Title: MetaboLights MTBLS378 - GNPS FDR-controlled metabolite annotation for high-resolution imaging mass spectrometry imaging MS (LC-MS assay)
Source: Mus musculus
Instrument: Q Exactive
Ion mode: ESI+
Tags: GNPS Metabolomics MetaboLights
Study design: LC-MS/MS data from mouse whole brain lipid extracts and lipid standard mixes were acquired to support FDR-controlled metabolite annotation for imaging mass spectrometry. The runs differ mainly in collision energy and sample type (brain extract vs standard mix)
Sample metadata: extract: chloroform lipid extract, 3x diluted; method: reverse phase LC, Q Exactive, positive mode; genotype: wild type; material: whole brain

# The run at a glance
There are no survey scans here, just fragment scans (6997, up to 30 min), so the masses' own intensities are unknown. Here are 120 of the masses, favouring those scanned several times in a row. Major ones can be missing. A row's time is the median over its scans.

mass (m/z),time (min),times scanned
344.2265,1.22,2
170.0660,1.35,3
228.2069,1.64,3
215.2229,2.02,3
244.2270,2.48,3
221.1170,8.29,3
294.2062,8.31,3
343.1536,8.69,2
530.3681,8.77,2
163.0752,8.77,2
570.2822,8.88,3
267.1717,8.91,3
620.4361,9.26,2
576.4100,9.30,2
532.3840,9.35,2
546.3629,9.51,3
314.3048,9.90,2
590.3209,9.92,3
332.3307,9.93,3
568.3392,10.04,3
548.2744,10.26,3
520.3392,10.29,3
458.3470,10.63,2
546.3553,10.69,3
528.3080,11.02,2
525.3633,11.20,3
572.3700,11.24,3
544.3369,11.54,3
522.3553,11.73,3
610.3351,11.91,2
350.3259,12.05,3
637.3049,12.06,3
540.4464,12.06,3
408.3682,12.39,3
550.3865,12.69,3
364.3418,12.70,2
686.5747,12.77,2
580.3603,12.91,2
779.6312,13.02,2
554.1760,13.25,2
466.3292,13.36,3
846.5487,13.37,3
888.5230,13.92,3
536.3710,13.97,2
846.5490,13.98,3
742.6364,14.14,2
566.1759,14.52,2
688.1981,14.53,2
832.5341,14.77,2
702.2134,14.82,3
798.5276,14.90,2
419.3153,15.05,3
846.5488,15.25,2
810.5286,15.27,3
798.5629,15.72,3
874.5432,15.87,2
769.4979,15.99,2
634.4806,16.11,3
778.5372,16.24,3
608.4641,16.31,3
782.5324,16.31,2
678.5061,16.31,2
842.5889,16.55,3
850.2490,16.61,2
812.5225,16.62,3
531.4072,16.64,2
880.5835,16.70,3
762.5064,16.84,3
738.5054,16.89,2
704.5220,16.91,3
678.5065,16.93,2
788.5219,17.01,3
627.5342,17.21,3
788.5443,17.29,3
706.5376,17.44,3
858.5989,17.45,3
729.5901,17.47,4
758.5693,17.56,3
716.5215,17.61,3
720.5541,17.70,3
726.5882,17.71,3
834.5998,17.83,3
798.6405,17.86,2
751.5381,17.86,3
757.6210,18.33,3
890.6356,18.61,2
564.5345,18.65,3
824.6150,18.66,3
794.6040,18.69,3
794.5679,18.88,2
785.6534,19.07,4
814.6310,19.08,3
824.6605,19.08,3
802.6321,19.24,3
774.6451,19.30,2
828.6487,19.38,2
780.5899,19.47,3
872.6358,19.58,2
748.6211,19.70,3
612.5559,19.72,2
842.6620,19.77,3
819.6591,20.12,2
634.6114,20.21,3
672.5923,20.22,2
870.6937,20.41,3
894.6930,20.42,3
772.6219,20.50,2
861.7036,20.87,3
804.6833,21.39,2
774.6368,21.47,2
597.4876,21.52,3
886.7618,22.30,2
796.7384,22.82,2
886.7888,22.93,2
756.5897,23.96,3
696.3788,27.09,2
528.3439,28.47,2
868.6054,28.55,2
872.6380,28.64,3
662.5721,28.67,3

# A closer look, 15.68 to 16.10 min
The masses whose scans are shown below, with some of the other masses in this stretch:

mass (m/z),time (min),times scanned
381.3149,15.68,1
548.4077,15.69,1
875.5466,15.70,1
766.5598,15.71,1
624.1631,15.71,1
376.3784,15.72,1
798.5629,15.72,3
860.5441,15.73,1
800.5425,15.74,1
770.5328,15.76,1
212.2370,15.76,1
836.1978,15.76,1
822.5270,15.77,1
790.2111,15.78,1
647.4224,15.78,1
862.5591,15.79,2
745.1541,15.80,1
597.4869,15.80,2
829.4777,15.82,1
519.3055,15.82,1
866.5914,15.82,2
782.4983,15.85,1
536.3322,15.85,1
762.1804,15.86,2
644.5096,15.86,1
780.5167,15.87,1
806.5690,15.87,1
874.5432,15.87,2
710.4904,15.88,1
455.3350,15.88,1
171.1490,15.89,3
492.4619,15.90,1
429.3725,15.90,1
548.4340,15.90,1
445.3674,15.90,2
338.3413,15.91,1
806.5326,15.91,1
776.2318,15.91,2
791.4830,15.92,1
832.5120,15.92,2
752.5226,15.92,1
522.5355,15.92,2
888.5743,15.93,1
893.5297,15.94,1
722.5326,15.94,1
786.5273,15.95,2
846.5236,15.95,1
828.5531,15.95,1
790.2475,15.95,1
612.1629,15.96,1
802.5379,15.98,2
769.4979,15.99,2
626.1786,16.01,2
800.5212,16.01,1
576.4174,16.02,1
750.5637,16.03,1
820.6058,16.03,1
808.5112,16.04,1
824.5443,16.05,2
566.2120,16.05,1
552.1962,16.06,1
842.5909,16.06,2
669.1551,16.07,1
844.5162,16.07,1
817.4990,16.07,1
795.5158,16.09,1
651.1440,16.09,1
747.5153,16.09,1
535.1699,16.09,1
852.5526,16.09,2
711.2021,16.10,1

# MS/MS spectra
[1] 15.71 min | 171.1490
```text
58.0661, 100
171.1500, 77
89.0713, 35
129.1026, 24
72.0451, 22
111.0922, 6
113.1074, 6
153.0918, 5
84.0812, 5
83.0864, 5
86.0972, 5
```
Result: Ion formula C9H19N2O+; adduct and structure open.
Annotated peaks:
58.0661 C3H8N+
72.0451 C3H6NO+ loss of C6H13N
83.0864 C6H11+ loss of C3H8N2O
84.0812 C5H10N+ loss of C4H9NO
86.0972 C5H12N+ loss of C4H7NO
89.0713 C3H9N2O+ loss of C6H10
111.0922 C6H11N2+ loss of C3H8O
113.1074 C6H13N2+ loss of C3H6O
129.1026 C6H13N2O+ loss of C3H6
171.1500 C9H19N2O+ (precursor)

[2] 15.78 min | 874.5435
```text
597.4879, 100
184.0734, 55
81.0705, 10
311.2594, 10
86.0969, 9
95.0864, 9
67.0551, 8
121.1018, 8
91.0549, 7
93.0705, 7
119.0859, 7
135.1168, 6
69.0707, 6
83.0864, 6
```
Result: PI 36:5, C45H77O13P, [M+NH4]+; phosphatidylinositol by its class-specific fragments. Only the total of carbons and double bonds is known.
Annotated peaks:
67.0551 C5H7+
69.0707 C5H9+
81.0705 C6H9+
83.0864 C6H11+
91.0549 C7H7+
93.0705 C7H9+
95.0864 C7H11+
119.0859 C9H11+
121.1018 C9H13+
135.1168 C10H15+
311.2594 C19H35O3+

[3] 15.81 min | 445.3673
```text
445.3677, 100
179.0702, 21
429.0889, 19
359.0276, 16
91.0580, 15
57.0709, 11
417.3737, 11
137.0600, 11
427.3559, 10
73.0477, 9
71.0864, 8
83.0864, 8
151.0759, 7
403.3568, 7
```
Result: Ion formula C29H49O3+; adduct and structure open.
Annotated peaks:
57.0709 C4H9+
71.0864 C5H11+
83.0864 C6H11+
137.0600 C8H9O2+
151.0759 C9H11O2+
179.0702 C10H11O3+
417.3737 C28H49O2+ loss of CO
445.3677 C29H49O3+ (precursor)
Chance of each structure for C29H48O3 [M+H]+:
CC(=O)Oc1cc(C)c2c(c1)CCC(C)(CCCC(C)CCCC(C)CCCC(C)C)O2: 0.38
Cc1c(C)c2c(c(C)c1O)C(=O)CC(C)(CCCC(C)CCCC(C)CCCC(C)C)O2: 0.10
Cc1c(OC=O)cc2c(c1C)OC(C)(CCCC(C)CCCC(C)CCCC(C)C)CC2: 0.09
Cc1cc2c(c(C)c1OC=O)CCC(C)(CCCC(C)CCCC(C)CCCC(C)C)O2: 0.05
other: 0.38

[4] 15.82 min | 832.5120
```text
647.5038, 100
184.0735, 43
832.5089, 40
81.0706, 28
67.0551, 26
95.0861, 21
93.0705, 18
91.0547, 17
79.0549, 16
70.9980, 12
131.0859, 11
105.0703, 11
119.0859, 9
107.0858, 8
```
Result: phosphatidylserine; PS 40:8; C46H74NO10P; [M+H]+.
Annotated peaks:
67.0551 C5H7+
79.0549 C6H7+
81.0706 C6H9+
91.0547 C7H7+
93.0705 C7H9+
95.0861 C7H11+
105.0703 C8H9+
107.0858 C8H11+
119.0859 C9H11+
131.0859 C10H11+
832.5089 C46H75NO10P+ (precursor)

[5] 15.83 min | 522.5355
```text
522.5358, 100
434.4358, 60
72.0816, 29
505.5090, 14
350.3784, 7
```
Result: C33H68N3O+ fits the precursor's mass; [M+H]+ of C33H67N3O. Structure not assigned.
Annotated peaks:
72.0816 C4H10N+
350.3784 C24H48N+
434.4358 C29H56NO+ loss of C4H12N2
522.5358 C33H68N3O+ (precursor)

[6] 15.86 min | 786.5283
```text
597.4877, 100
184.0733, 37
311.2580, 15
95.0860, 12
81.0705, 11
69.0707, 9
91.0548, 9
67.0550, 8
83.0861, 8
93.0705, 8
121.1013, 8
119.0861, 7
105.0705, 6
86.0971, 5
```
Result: PG 36:5, C42H73O10P, [M+NH4]+; phosphatidylglycerol (or its isomer BMP) by its class-specific fragments.
Annotated peaks:
67.0550 C5H7+
69.0707 C5H9+
81.0705 C6H9+
83.0861 C6H11+
91.0548 C7H7+
93.0705 C7H9+
95.0860 C7H11+
105.0705 C8H9+
119.0861 C9H11+
121.1013 C9H13+

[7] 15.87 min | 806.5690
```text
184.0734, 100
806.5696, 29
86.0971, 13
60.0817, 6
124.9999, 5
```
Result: PC 38:6, C46H80NO8P, [M+H]+; phosphatidylcholine by its class-specific fragments.
Annotated peaks:
60.0817 C3H10N+
86.0971 C5H12N+
124.9999 C2H6O4P+
806.5696 C46H81NO8P+ (precursor)

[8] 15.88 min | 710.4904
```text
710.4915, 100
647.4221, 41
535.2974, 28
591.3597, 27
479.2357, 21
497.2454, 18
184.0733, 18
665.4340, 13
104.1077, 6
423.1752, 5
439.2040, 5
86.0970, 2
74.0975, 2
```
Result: Neutral losses: C2H7N to 665.4340. Low-mass fragments fit 104.1077 C5H14NO+, 86.0970 C5H12N+.

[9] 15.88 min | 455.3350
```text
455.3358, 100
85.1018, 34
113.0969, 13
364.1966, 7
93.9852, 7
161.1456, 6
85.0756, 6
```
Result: Low-mass fragments fit 113.0969 C7H13O+, 85.1018 C6H13+.

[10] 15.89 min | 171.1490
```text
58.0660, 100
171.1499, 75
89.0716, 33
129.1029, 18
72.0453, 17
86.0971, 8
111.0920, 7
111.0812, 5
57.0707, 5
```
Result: Ion formula C9H19N2O+; adduct and structure open.
Annotated peaks:
57.0707 C4H9+
58.0660 C3H8N+
72.0453 C3H6NO+ loss of C6H13N
86.0971 C5H12N+ loss of C4H7NO
89.0716 C3H9N2O+ loss of C6H10
111.0812 C7H11O+ loss of C2H8N2
111.0920 C6H11N2+ loss of C3H8O
129.1029 C6H13N2O+ loss of C3H6
171.1499 C9H19N2O+ (precursor)

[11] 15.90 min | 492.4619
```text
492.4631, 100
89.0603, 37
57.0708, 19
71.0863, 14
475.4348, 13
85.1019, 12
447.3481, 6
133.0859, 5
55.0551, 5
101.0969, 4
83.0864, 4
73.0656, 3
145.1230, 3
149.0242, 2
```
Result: Likely formula C28H58O5 ([M+NH4]+, ion C28H62NO5+). Class: Organooxygen compounds.
Annotated peaks:
55.0551 C4H7+
57.0708 C4H9+
71.0863 C5H11+
73.0656 C4H9O+
83.0864 C6H11+
85.1019 C6H13+
101.0969 C6H13O+
145.1230 C8H17O2+
492.4631 C28H62NO5+ (precursor)
Chance of each structure for C28H58O5 [M+NH4]+:
2-[2-[2-(2-icosoxyethoxy)ethoxy]ethoxy]ethanol, CCCCCCCCCCCCCCCCCCCCOCCOCCOCCOCCO: 0.52
other: 0.48

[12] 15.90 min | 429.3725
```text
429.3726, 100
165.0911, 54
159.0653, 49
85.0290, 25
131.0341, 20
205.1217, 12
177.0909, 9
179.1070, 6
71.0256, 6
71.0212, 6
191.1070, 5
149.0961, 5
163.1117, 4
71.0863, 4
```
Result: Ion formula C29H49O2+; adduct and structure open.
Annotated peaks:
71.0863 C5H11+
85.0290 C4H5O2+
149.0961 C10H13O+
163.1117 C11H15O+
165.0911 C10H13O2+
177.0909 C11H13O2+
179.1070 C11H15O2+
191.1070 C12H15O2+
429.3726 C29H49O2+ (precursor)

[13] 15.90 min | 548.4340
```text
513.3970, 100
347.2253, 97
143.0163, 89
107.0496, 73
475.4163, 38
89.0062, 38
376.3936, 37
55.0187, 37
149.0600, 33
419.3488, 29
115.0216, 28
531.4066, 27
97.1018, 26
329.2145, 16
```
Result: Best ion formula, uncertain: C30H62NO5S+.
Annotated peaks:
55.0187 C3H3O+
89.0062 C3H5OS+
97.1018 C7H13+
107.0496 C7H7O+
115.0216 C5H7OS+
143.0163 C6H7O2S+
149.0600 C9H9O2+
347.2253 C18H35O4S+

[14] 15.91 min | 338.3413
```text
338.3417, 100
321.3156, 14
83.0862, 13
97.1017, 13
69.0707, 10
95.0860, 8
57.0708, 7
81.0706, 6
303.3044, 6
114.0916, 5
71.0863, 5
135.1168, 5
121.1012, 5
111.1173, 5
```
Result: C22H43NO, seen as [M+H]+: FA 22:1 amide. (fatty acid amide).
Annotated peaks:
57.0708 C4H9+
69.0707 C5H9+
71.0863 C5H11+
81.0706 C6H9+
83.0862 C6H11+
95.0860 C7H11+
97.1017 C7H13+
111.1173 C8H15+
114.0916 C6H12NO+
121.1012 C9H13+
135.1168 C10H15+
321.3156 C22H41O+ loss of NH3
338.3417 C22H44NO+ (precursor)

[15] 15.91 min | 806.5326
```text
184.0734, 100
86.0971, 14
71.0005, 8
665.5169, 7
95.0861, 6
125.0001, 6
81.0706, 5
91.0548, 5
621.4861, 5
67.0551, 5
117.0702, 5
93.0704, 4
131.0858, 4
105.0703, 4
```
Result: Ion formula C45H77NO9P+; adduct and structure open. Class: Glycerophospholipids.
Annotated peaks:
67.0551 C5H7+
81.0706 C6H9+
86.0971 C5H12N+
91.0548 C7H7+
93.0704 C7H9+
95.0861 C7H11+
105.0703 C8H9+
117.0702 C9H9+
125.0001 C2H6O4P+
131.0858 C10H11+
621.4861 C34H70O7P+
665.5169 C43H69O5+

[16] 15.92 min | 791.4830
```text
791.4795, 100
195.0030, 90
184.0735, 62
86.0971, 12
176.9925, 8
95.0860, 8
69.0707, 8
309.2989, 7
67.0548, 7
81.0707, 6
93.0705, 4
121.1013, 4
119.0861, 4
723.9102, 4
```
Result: Elutes with scan 6, and together they fit one molecule, C42H73O10P, as [M+NH4]+ there and [M+Na]+ here. From this scan alone: Low-mass fragments fit 95.0860 C7H11+, 86.0971 C5H12N+, 81.0707 C6H9+, 69.0707 C5H9+, 67.0548 C5H7+.

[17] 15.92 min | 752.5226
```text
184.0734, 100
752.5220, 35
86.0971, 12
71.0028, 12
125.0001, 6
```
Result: phosphatidylcholine; PC 34:5; C42H74NO8P; [M+H]+.
Annotated peaks:
86.0971 C5H12N+
125.0001 C2H6O4P+
752.5220 C42H75NO8P+ (precursor)

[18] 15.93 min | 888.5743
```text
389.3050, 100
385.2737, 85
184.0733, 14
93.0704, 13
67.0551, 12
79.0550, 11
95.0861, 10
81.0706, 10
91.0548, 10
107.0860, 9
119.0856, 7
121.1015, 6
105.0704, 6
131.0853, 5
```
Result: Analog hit: BMP 42:11 | [M+NH4]+ | delta +30.0470 | +C2H6. That gives C50H79O10P ([M+NH4]+). The link is tentative.
Annotated peaks:
79.0550 C6H7+
81.0706 C6H9+
91.0548 C7H7+
93.0704 C7H9+
95.0861 C7H11+
105.0704 C8H9+
107.0860 C8H11+
119.0856 C9H11+
121.1015 C9H13+
131.0853 C10H11+
389.3050 C25H41O3+

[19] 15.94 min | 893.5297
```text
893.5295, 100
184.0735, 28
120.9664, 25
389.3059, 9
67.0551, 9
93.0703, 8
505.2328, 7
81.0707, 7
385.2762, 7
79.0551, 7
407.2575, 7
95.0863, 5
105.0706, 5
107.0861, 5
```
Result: Appears at about the same time as scan 18, and together they fit one molecule, C50H79O10P, as [M+NH4]+ there and [M+Na]+ here. Without that clue: Low-mass fragments fit 107.0861 C8H11+, 105.0706 C8H9+, 95.0863 C7H11+, 93.0703 C7H9+, 81.0707 C6H9+, 79.0551 C6H7+, 67.0551 C5H7+.

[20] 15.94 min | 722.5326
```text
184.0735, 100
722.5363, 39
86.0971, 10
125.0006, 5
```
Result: A weak lead: PC 30:0;O, C38H76NO9P, [M+H]+.
Annotated peaks:
86.0971 C5H12N+
125.0006 C2H6O4P+
722.5363 C38H77NO9P+ (precursor)

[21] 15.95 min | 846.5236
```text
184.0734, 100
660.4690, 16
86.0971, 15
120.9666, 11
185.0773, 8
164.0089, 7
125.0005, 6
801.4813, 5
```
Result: Best ion formula, uncertain: C45H78NNaO10P+. Another ion of the same compound would help confirm this.
Annotated peaks:
86.0971 C5H12N+
164.0089 C2H8NNaO4P+

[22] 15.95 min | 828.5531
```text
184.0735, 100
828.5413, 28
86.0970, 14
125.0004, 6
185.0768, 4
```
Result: Lipid: PC 40:9 (C48H78NO8P, [M+H]+). Only the total of carbons and double bonds is known.
Annotated peaks:
86.0970 C5H12N+
125.0004 C2H6O4P+

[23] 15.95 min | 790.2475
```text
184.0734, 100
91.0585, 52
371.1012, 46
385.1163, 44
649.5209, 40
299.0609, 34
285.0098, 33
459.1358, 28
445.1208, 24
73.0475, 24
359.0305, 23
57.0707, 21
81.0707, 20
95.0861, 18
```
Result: Low-mass fragments fit 95.0861 C7H11+, 81.0707 C6H9+, 57.0707 C4H9+.

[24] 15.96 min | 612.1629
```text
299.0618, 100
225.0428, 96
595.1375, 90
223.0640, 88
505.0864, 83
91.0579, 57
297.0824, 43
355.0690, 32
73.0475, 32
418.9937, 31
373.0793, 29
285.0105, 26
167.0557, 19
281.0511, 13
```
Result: Neutral losses: NH3 to 595.1375.

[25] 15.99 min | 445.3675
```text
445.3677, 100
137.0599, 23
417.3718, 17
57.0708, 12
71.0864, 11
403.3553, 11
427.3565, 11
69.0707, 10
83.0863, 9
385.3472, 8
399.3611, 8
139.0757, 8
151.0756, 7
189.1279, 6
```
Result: Ion formula C29H49O3+; adduct and structure open. Class: Prenol lipids.
Annotated peaks:
57.0708 C4H9+
69.0707 C5H9+
71.0864 C5H11+
83.0863 C6H11+
137.0599 C8H9O2+
139.0757 C8H11O2+
151.0756 C9H11O2+
189.1279 C13H17O+
385.3472 C27H45O+ loss of C2H4O2
445.3677 C29H49O3+ (precursor)
Chance of each structure for C29H48O3 [M+H]+:
CC(=O)Oc1cc(C)c2c(c1)CCC(C)(CCCC(C)CCCC(C)CCCC(C)C)O2: 0.12
Cc1c(C)c2c(c(C=O)c1O)CCC(C)(CCCC(C)CCCC(C)CCCC(C)C)O2: 0.08
other: 0.80

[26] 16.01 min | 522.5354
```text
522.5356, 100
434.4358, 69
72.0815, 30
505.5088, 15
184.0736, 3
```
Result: Best formula C33H67N3O as [M+H]+; not identified further.
Annotated peaks:
72.0815 C4H10N+
434.4358 C29H56NO+ loss of C4H12N2
522.5356 C33H68N3O+ (precursor)

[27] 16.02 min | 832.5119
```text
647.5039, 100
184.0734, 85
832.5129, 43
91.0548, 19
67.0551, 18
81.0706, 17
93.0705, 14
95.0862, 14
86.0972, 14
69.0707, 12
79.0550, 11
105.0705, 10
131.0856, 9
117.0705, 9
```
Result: phosphatidylserine; PS 40:8; C46H74NO10P; [M+H]+.
Annotated peaks:
67.0551 C5H7+
69.0707 C5H9+
79.0550 C6H7+
81.0706 C6H9+
91.0548 C7H7+
93.0705 C7H9+
95.0862 C7H11+
105.0705 C8H9+
117.0705 C9H9+
131.0856 C10H11+
832.5129 C46H75NO10P+ (precursor)

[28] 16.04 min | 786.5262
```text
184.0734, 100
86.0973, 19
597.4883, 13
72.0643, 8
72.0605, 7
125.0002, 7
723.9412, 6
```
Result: Ion formula C40H78NNaO10P+; adduct and structure open. Another ion of the same compound would help confirm this.
Annotated peaks:
86.0973 C5H12N+

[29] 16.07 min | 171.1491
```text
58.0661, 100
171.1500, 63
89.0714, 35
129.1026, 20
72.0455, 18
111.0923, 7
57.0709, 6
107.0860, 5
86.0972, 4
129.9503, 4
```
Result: Ion formula C9H19N2O+; adduct and structure open.
Annotated peaks:
57.0709 C4H9+
58.0661 C3H8N+
72.0455 C3H6NO+ loss of C6H13N
86.0972 C5H12N+ loss of C4H7NO
89.0714 C3H9N2O+ loss of C6H10
107.0860 C8H11+
111.0923 C6H11N2+ loss of C3H8O
129.1026 C6H13N2O+ loss of C3H6
171.1500 C9H19N2O+ (precursor)

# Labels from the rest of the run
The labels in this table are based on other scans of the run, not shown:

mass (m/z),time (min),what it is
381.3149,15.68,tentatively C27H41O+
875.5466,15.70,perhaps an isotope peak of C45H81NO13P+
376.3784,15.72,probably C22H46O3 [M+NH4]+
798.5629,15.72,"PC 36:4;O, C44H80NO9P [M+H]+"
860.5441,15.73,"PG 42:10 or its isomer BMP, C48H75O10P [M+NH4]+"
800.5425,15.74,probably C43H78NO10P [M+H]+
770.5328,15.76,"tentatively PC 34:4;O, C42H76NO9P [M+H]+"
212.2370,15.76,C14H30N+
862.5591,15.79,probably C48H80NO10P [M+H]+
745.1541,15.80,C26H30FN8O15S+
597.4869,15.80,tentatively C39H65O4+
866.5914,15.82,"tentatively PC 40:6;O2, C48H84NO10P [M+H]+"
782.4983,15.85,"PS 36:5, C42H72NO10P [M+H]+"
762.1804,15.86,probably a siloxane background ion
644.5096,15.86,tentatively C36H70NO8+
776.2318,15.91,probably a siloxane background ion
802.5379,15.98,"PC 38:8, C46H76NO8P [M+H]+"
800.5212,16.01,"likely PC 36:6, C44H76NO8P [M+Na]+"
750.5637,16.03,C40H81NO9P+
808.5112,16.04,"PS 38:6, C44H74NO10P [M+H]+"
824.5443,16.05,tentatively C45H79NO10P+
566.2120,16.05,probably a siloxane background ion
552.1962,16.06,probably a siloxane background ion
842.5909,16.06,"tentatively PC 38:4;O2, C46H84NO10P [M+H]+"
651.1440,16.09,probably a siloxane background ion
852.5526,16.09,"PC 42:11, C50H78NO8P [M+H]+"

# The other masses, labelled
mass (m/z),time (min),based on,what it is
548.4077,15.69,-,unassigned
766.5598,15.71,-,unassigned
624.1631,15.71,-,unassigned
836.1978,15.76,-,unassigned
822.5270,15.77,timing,probably [M+Na]+ of the molecule that gives 800.5425 (C43H78NO10P)
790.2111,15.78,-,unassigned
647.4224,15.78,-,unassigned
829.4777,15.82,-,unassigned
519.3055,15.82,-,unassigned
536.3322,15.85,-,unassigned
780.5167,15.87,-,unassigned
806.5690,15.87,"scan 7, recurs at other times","PC 38:6, C46H80NO8P [M+H]+ (perhaps background, or a peak's tail)"
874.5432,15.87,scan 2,"PI 36:5, C45H77O13P [M+NH4]+"
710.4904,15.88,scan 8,unassigned
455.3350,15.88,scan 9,unassigned
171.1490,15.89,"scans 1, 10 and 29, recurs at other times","C9H19N2O+ (perhaps background, or a peak's tail)"
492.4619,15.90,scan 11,probably C28H58O5 [M+NH4]+
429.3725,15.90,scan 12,C29H49O2+
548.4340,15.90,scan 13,tentatively C30H62NO5S+
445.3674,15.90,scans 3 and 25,C29H49O3+
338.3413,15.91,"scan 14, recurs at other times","putatively FA 22:1 amide, C22H43NO [M+H]+, usually a lab contaminant (perhaps background, or a peak's tail)"
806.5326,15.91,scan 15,C45H77NO9P+
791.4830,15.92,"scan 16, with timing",probably [M+Na]+ of the molecule that gives 786.5273 (PG 36:5 or its isomer BMP)
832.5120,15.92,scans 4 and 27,"PS 40:8, C46H74NO10P [M+H]+"
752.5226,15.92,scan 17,"PC 34:5, C42H74NO8P [M+H]+"
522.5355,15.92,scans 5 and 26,probably C33H67N3O [M+H]+
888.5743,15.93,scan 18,probably C50H79O10P [M+NH4]+
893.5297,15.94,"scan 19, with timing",probably [M+Na]+ of the molecule that gives 888.5743 (C50H79O10P)
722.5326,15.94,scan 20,"tentatively PC 30:0;O, C38H76NO9P [M+H]+"
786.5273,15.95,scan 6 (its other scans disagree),"PG 36:5 or its isomer BMP, C42H73O10P [M+NH4]+"
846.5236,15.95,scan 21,tentatively C45H78NNaO10P+
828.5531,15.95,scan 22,"PC 40:9, C48H78NO8P [M+H]+"
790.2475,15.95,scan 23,unassigned
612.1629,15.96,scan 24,unassigned
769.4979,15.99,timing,probably [M+H]+ of the molecule that gives 786.5273 (PG 36:5 or its isomer BMP)
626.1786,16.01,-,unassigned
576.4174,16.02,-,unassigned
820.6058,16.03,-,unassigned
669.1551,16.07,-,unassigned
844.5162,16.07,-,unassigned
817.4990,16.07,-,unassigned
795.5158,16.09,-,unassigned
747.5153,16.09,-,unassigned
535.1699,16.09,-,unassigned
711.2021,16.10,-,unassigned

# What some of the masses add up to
- At 15.74 min, 2 masses probably come from one molecule, C43H78NO10P: 800.5425 [M+H]+ and 822.5270 [M+Na]+.
- At 15.93 min, 2 masses probably come from one molecule, C50H79O10P: 888.5743 [M+NH4]+ and 893.5297 [M+Na]+.
- At 15.95 min, 3 masses probably come from one molecule, PG 36:5 or its isomer BMP (C42H73O10P): 786.5273 [M+NH4]+, 769.4979 [M+H]+ and 791.4830 [M+Na]+.